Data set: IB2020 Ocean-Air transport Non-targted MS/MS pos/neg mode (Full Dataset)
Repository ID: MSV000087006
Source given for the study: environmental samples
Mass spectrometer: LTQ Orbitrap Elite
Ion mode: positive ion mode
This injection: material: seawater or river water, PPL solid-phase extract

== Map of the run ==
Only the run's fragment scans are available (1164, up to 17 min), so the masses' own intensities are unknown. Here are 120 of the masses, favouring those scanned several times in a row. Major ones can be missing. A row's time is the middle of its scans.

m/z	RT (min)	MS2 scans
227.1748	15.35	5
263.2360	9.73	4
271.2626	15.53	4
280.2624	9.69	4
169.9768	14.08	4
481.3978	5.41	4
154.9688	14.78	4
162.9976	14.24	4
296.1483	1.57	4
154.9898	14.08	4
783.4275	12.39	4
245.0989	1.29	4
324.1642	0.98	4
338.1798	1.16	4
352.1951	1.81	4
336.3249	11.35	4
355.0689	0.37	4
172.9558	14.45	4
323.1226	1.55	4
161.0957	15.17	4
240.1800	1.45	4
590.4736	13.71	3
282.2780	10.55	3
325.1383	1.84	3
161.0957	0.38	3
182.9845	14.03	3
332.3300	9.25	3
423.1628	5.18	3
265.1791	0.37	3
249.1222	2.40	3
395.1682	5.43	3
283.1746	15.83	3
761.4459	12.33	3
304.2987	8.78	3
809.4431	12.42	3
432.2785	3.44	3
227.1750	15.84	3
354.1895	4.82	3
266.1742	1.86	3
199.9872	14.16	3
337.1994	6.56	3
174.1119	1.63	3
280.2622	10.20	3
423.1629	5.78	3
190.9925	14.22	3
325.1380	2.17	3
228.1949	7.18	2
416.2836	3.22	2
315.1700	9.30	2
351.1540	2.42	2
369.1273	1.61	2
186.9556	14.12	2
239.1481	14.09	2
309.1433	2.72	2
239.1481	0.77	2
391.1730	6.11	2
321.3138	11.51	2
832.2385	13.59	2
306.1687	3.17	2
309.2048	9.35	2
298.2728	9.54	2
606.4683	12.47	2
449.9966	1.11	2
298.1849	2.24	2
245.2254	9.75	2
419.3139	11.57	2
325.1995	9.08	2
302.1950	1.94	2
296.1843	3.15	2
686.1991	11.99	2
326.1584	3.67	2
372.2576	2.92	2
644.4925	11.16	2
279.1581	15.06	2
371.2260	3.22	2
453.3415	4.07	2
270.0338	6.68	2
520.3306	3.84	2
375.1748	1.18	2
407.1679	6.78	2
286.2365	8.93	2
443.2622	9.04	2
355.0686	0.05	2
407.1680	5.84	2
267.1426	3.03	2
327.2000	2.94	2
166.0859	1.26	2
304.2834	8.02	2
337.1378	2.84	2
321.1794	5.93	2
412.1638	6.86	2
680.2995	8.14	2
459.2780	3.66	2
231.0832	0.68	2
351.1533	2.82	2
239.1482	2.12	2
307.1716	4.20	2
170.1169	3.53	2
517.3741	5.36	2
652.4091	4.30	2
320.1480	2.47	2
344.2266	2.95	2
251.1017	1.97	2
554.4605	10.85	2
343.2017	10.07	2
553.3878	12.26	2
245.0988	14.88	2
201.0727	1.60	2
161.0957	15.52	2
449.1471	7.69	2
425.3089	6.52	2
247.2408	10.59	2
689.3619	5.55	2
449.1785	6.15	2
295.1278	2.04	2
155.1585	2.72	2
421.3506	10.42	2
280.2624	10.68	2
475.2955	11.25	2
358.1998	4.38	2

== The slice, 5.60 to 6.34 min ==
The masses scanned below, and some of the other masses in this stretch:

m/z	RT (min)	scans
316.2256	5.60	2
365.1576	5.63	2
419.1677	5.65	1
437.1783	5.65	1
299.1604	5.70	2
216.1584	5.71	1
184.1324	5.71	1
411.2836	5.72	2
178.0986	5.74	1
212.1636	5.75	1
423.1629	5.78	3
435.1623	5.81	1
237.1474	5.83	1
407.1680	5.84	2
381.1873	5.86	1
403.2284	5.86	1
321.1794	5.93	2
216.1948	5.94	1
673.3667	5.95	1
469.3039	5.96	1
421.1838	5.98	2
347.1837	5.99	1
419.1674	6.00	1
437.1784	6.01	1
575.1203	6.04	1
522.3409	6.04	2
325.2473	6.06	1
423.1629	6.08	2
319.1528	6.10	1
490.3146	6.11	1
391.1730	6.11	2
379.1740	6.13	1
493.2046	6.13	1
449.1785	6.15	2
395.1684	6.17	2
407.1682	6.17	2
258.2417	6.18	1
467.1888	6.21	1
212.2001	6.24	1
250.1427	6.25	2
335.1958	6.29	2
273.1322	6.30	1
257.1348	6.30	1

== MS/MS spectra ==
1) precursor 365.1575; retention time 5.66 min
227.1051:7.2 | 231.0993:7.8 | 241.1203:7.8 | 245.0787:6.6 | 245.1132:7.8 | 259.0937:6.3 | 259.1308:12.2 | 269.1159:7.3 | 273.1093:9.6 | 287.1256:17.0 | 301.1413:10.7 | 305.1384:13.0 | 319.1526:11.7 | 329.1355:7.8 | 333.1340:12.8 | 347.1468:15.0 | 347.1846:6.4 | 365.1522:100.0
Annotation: Mass differences fit H2O to 347.1468, 2 H2O to 329.1355, CH2O2 + H2O to 301.1413. Formula: undetermined. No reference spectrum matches.

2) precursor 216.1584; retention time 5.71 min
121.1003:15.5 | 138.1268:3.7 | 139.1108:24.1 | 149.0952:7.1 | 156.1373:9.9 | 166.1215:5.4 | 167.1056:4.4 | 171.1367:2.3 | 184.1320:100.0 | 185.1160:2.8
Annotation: Likely formula C11H21NO3 ([M+H]+, ion C11H22NO3+).
Assigned peaks: 184.1320: C10H18NO2+ loss of CH4O; 167.1056: C10H15O2+; 166.1215: C10H16NO+; 156.1373: C9H18NO+ loss of C2H4O2; 149.0952: C10H13O+; 139.1108: C9H15O+ loss of C2H7NO2; 121.1003: C9H13+

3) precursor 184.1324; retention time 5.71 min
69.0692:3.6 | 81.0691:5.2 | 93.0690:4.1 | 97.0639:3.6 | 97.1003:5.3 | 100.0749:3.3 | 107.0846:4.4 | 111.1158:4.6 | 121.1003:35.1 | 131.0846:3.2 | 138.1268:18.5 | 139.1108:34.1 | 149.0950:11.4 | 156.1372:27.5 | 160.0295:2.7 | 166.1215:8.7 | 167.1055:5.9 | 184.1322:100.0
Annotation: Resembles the [M+H-H2O]+ spectrum of Sebacic acid (O=C(O)CCCCCCCCC(=O)O, m/z 185.1172); the precursor differs by +HN -O. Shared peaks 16, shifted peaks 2. That gives C10H18NO2+. Suggests O replaced by NH (such as acid to amide). The scaffold is a hypothesis.
Assigned peaks: 184.1322: C10H18NO2+ precursor; 167.1055: C10H15O2+ loss of NH3; 166.1215: C10H16NO+ loss of H2O; 156.1372: C9H18NO+ loss of CO; 149.0950: C10H13O+ loss of H2O + NH3; 139.1108: C9H15O+ loss of CH3NO; 138.1268: C9H16N+ loss of CH2O2; 131.0846: C10H11+ loss of 2 H2O + NH3; 121.1003: C9H13+ loss of CH5NO2; 111.1158: C8H15+ loss of C2H3NO2; 107.0846: C8H11+ loss of C2H7NO2; 97.1003: C7H13+ loss of C3H5NO2; 97.0639: C6H9O+ loss of C4H9NO; 93.0690: C7H9+ loss of C3H9NO2; 81.0691: C6H9+ loss of C4H9NO2; 69.0692: C5H9+ loss of C5H9NO2

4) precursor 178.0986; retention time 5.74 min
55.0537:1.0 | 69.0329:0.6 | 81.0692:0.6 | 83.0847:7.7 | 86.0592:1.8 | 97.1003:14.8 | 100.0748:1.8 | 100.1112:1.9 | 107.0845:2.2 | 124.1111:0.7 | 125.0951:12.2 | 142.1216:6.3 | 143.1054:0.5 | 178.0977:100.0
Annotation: Tentatively 8-chlorooctanamide, NC(=O)CCCCCCCCl (C8H16ClNO, [M+H]+).
Candidates for C8H16ClNO [M+H]+, with the chance of each: 64% 8-chlorooctanamide, NC(=O)CCCCCCCCl; 36% other
Assigned peaks: 178.0977: C8H17ClNO+ precursor; 142.1216: C8H16NO+ loss of HCl; 124.1111: C8H14N+; 100.1112: C6H14N+ loss of C2H3ClO; 100.0748: C5H10NO+ loss of C3H7Cl; 97.1003: C7H13+ loss of CH4ClNO; 86.0592: C4H8NO+ loss of C4H9Cl; 83.0847: C6H11+ loss of C2H6ClNO; 69.0329: C4H5O+; 55.0537: C4H7+ loss of C4H10ClNO

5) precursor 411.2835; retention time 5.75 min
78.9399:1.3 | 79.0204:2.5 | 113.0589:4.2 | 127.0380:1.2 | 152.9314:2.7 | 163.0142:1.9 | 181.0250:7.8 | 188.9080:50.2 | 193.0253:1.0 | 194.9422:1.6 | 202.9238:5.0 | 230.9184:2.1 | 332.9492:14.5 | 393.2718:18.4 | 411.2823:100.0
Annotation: Composition C22H39N2O5+; not identified further. A better scan would help confirm this.

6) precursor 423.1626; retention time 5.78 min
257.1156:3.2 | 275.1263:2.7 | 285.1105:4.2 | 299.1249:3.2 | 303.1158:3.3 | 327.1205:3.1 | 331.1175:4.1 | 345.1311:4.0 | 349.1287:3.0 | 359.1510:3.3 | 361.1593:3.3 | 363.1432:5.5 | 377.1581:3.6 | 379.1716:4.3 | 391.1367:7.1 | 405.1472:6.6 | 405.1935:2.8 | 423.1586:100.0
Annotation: Mass differences fit CO2 to 379.1716. Formula: undetermined. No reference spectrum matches.

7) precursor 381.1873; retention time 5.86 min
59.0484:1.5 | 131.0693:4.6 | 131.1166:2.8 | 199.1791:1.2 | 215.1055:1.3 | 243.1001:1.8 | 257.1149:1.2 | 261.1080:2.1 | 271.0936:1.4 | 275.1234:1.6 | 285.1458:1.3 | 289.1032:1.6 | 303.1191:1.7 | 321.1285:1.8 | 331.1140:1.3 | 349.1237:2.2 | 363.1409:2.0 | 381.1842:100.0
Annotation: Likely formula C18H30O7 ([M+Na]+, ion C18H30NaO7+). A better scan would help confirm this.
Assigned peaks: 381.1842: C18H30NaO7+ precursor; 321.1285: C15H22NaO6+ loss of C3H8O; 285.1458: C18H21O3+; 275.1234: C14H20NaO4+ loss of C4H10O3; 261.1080: C13H18NaO4+ loss of C5H12O3; 257.1149: C16H17O3+; 243.1001: C15H15O3+; 131.0693: C6H11O3+; 59.0484: C3H7O+

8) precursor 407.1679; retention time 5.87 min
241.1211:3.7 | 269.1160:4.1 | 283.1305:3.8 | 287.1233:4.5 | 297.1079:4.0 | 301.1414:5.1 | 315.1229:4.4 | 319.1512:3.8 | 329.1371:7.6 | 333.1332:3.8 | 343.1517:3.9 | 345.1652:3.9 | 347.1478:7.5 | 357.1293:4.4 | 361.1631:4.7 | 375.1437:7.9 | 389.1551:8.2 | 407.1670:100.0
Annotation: Likely formula C21H26O8 ([M+H]+, ion C21H27O8+).

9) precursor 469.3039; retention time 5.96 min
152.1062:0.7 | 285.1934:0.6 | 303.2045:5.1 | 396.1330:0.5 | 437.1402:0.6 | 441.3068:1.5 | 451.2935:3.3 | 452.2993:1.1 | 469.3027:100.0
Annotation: Best ion formula, uncertain: C28H41N2O4+.
Candidates for C28H40N2O4 [M+H]+, with the chance of each: 11% c1cc(C2CCC3(CC2)OOC2(O3)C3CC4CC(C3)CC2C4)ccc1OCCN1CCNCC1; 89% other
Assigned peaks: 469.3027: C28H41N2O4+ precursor; 441.3068: C27H41N2O3+ loss of CO; 303.2045: C18H27N2O2+ loss of C10H14O2; 285.1934: C18H25N2O+ loss of C10H16O3; 152.1062: C9H14NO+

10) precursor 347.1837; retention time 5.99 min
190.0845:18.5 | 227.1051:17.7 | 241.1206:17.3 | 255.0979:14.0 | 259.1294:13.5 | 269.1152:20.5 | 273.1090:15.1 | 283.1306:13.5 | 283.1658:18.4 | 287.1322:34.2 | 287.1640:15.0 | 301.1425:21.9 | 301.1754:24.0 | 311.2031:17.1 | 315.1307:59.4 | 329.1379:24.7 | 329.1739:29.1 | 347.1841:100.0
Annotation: Likely formula C20H26O5 ([M+H]+, ion C20H27O5+).

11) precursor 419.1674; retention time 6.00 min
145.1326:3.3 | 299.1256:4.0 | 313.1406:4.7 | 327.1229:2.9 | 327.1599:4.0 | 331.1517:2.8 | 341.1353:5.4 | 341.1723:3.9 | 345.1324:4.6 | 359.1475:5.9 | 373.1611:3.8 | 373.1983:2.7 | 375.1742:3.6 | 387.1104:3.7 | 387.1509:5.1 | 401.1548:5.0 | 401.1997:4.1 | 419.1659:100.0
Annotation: Best ion formula, uncertain: C22H27O8+.

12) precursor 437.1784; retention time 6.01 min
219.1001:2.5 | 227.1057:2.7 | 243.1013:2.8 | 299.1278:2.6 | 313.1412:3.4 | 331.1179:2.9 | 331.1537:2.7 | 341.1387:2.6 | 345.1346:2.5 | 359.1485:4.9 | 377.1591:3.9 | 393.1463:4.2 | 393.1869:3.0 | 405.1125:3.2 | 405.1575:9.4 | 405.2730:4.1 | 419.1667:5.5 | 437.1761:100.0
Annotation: Best ion formula, uncertain: C22H29O9+.

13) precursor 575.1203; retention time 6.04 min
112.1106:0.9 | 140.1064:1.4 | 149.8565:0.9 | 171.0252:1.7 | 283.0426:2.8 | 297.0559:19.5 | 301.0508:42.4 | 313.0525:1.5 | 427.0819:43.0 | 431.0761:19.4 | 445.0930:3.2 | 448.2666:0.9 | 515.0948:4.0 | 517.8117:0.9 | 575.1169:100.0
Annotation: Likely formula C21H28O17 ([M+Na]+, ion C21H28NaO17+).
Assigned peaks: 575.1169: C21H28NaO17+ precursor; 431.0761: C15H20NaO13+ loss of C6H8O4; 427.0819: C16H20NaO12+ loss of C5H8O5; 301.0508: C10H14NaO9+; 297.0559: C11H14NaO8+; 283.0426: C12H11O8+; 171.0252: C5H8NaO5+

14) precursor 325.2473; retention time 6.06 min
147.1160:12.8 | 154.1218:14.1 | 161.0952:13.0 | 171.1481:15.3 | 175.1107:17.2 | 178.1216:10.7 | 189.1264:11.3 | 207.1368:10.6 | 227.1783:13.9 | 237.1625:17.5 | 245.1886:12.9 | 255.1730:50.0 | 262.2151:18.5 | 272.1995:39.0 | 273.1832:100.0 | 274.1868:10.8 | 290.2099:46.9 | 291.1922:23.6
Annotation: Best ion formula, uncertain: C18H33N2O3+. This ion alone may not settle the call.
Assigned peaks: 290.2099: C18H28NO2+ loss of H2O + NH3; 272.1995: C18H26NO+ loss of 2 H2O + NH3; 262.2151: C17H28NO+ loss of CH5NO2; 245.1886: C17H25O+; 227.1783: C17H23+; 207.1368: C13H19O2+ loss of C5H14N2O; 178.1216: C11H16NO+ loss of C7H17NO2; 175.1107: C12H15O+; 171.1481: C9H19N2O+ loss of C9H14O2; 161.0952: C11H13O+; 154.1218: C9H16NO+ loss of C9H17NO2; 147.1160: C11H15+ loss of C7H18N2O3

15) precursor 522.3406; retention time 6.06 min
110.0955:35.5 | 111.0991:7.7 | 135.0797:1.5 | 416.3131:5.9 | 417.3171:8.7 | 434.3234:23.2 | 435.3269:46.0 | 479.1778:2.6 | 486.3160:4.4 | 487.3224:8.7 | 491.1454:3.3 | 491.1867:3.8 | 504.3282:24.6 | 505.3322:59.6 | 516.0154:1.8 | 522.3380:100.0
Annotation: Best ion formula, uncertain: C29H48NO7+. This ion alone may not settle the call.

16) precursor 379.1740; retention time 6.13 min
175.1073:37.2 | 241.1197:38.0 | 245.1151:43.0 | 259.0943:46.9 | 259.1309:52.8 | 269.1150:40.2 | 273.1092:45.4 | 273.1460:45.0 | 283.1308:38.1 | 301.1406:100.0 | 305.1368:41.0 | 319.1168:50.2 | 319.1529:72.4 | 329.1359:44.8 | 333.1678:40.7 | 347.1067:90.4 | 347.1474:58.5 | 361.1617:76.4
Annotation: Mass differences fit H2O to 361.1617, CH4O to 347.1474, CH2O2 to 333.1678, C2H4O2 to 319.1529. Formula: undetermined. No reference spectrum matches.

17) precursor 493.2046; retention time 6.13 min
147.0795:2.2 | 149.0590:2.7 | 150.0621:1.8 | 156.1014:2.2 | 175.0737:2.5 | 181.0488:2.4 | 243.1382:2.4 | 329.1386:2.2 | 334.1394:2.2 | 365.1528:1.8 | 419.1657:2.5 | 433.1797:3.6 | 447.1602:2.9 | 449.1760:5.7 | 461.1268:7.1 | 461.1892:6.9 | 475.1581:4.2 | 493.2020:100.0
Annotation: Formula: undetermined. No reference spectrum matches.

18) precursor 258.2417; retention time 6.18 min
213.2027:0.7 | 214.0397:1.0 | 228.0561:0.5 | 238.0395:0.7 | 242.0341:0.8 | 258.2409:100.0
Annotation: Best ion formula, uncertain: C15H32NO2+. A better scan would help confirm this.

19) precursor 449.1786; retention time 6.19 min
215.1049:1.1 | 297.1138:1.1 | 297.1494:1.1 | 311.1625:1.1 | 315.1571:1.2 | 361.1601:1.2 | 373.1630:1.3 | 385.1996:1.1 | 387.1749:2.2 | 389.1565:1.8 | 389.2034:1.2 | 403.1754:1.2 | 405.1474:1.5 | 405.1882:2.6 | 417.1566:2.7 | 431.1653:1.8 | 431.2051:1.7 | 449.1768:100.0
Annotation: Best ion formula, uncertain: C23H29O9+.

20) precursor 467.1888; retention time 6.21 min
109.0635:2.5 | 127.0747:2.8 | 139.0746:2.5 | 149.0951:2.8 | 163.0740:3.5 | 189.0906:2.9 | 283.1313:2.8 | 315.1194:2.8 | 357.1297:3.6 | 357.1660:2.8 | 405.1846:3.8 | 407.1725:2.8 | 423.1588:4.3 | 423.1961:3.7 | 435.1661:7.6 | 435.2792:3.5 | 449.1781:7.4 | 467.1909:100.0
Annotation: Fragments with one fitting formula: 149.0951 C10H13O+, 139.0746 C8H11O2+, 127.0747 C7H11O2+, 109.0635 C7H9O+. Formula: undetermined. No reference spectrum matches.

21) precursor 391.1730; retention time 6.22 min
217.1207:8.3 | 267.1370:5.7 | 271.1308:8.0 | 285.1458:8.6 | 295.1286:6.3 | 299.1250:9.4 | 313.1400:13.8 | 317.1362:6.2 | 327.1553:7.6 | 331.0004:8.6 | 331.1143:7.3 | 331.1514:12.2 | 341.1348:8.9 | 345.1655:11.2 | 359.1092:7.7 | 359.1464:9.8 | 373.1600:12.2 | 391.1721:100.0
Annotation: Likely formula C21H26O7 ([M+H]+, ion C21H27O7+).
Assigned peaks: 391.1721: C21H27O7+ precursor; 359.1464: C20H23O6+ loss of CH4O; 341.1348: C20H21O5+; 331.1514: C19H23O5+ loss of C2H4O2; 331.1143: C18H19O6+ loss of C3H8O; 317.1362: C18H21O5+ loss of C3H6O2; 299.1250: C18H19O4+ loss of C3H8O3; 285.1458: C18H21O3+ loss of C3H6O4; 271.1308: C17H19O3+ loss of C4H8O4; 217.1207: C14H17O2+ loss of C7H10O5

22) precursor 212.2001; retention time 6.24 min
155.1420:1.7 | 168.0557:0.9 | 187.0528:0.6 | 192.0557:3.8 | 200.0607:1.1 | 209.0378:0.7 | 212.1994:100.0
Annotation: Best ion formula, uncertain: C13H26NO+. The call may need more than this one scan.

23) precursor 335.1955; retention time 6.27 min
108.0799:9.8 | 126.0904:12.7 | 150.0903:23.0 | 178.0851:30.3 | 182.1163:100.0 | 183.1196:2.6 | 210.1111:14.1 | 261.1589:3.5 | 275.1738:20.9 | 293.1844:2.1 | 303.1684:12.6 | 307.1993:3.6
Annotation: Likely formula C18H26N2O4 ([M+H]+, ion C18H27N2O4+).
Assigned peaks: 303.1684: C17H23N2O3+ loss of CH4O; 275.1738: C16H23N2O2+ loss of C2H4O2; 210.1111: C11H16NO3+ loss of C7H11NO; 182.1163: C10H16NO2+ loss of C8H11NO2; 178.0851: C10H12NO2+ loss of C8H15NO2; 150.0903: C9H12NO+ loss of C9H15NO3; 126.0904: C7H12NO+; 108.0799: C7H10N+

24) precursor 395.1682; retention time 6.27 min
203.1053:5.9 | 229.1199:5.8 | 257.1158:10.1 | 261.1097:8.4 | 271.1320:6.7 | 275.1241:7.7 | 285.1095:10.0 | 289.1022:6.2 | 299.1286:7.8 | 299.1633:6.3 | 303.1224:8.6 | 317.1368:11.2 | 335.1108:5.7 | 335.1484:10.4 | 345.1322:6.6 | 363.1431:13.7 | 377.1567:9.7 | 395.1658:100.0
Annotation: Likely formula C20H26O8 ([M+H]+, ion C20H27O8+).

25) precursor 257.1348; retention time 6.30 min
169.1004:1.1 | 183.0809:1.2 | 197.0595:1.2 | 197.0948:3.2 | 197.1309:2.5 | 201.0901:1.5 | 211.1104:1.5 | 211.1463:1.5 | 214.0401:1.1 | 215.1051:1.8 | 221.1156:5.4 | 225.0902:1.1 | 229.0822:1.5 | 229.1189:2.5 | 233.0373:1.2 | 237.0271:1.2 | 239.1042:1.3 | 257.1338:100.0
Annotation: Composition C11H22NaO5+; not identified further. This ion alone may not settle the call.

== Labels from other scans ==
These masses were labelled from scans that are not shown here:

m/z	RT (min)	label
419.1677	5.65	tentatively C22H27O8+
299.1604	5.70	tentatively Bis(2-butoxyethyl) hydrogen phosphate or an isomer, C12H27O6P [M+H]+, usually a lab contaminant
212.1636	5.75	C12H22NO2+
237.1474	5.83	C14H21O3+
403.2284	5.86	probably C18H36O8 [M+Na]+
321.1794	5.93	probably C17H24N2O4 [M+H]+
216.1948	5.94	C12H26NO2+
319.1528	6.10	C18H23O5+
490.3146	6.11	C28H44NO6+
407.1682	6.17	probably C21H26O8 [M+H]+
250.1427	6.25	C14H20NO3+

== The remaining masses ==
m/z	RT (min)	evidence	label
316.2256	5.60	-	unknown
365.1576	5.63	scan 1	unknown
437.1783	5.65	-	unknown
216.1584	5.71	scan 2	probably C11H21NO3 [M+H]+
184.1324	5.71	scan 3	C10H18NO2+
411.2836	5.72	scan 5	probably C22H39N2O5+
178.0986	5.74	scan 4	tentatively 8-chlorooctanamide, C8H16ClNO [M+H]+
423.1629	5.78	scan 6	unknown
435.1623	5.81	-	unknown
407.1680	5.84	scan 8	probably C21H26O8 [M+H]+
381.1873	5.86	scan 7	probably C18H30O7 [M+Na]+
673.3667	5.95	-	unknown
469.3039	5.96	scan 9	tentatively C28H41N2O4+
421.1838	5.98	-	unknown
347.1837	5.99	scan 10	probably C20H26O5 [M+H]+
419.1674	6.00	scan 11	tentatively C22H27O8+
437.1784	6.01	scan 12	tentatively C22H29O9+
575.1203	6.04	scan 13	probably C21H28O17 [M+Na]+
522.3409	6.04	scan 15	tentatively C29H48NO7+
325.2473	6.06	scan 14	tentatively C18H33N2O3+
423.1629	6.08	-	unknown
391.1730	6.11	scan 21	probably C21H26O7 [M+H]+
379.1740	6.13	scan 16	unknown
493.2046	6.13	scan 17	unknown
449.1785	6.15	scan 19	tentatively C23H29O9+
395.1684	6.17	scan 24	probably C20H26O8 [M+H]+
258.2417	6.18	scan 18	tentatively C15H32NO2+
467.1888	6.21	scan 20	unknown
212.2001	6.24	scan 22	tentatively C13H26NO+
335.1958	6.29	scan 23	probably C18H26N2O4 [M+H]+
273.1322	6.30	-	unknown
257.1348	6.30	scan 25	probably C11H22NaO5+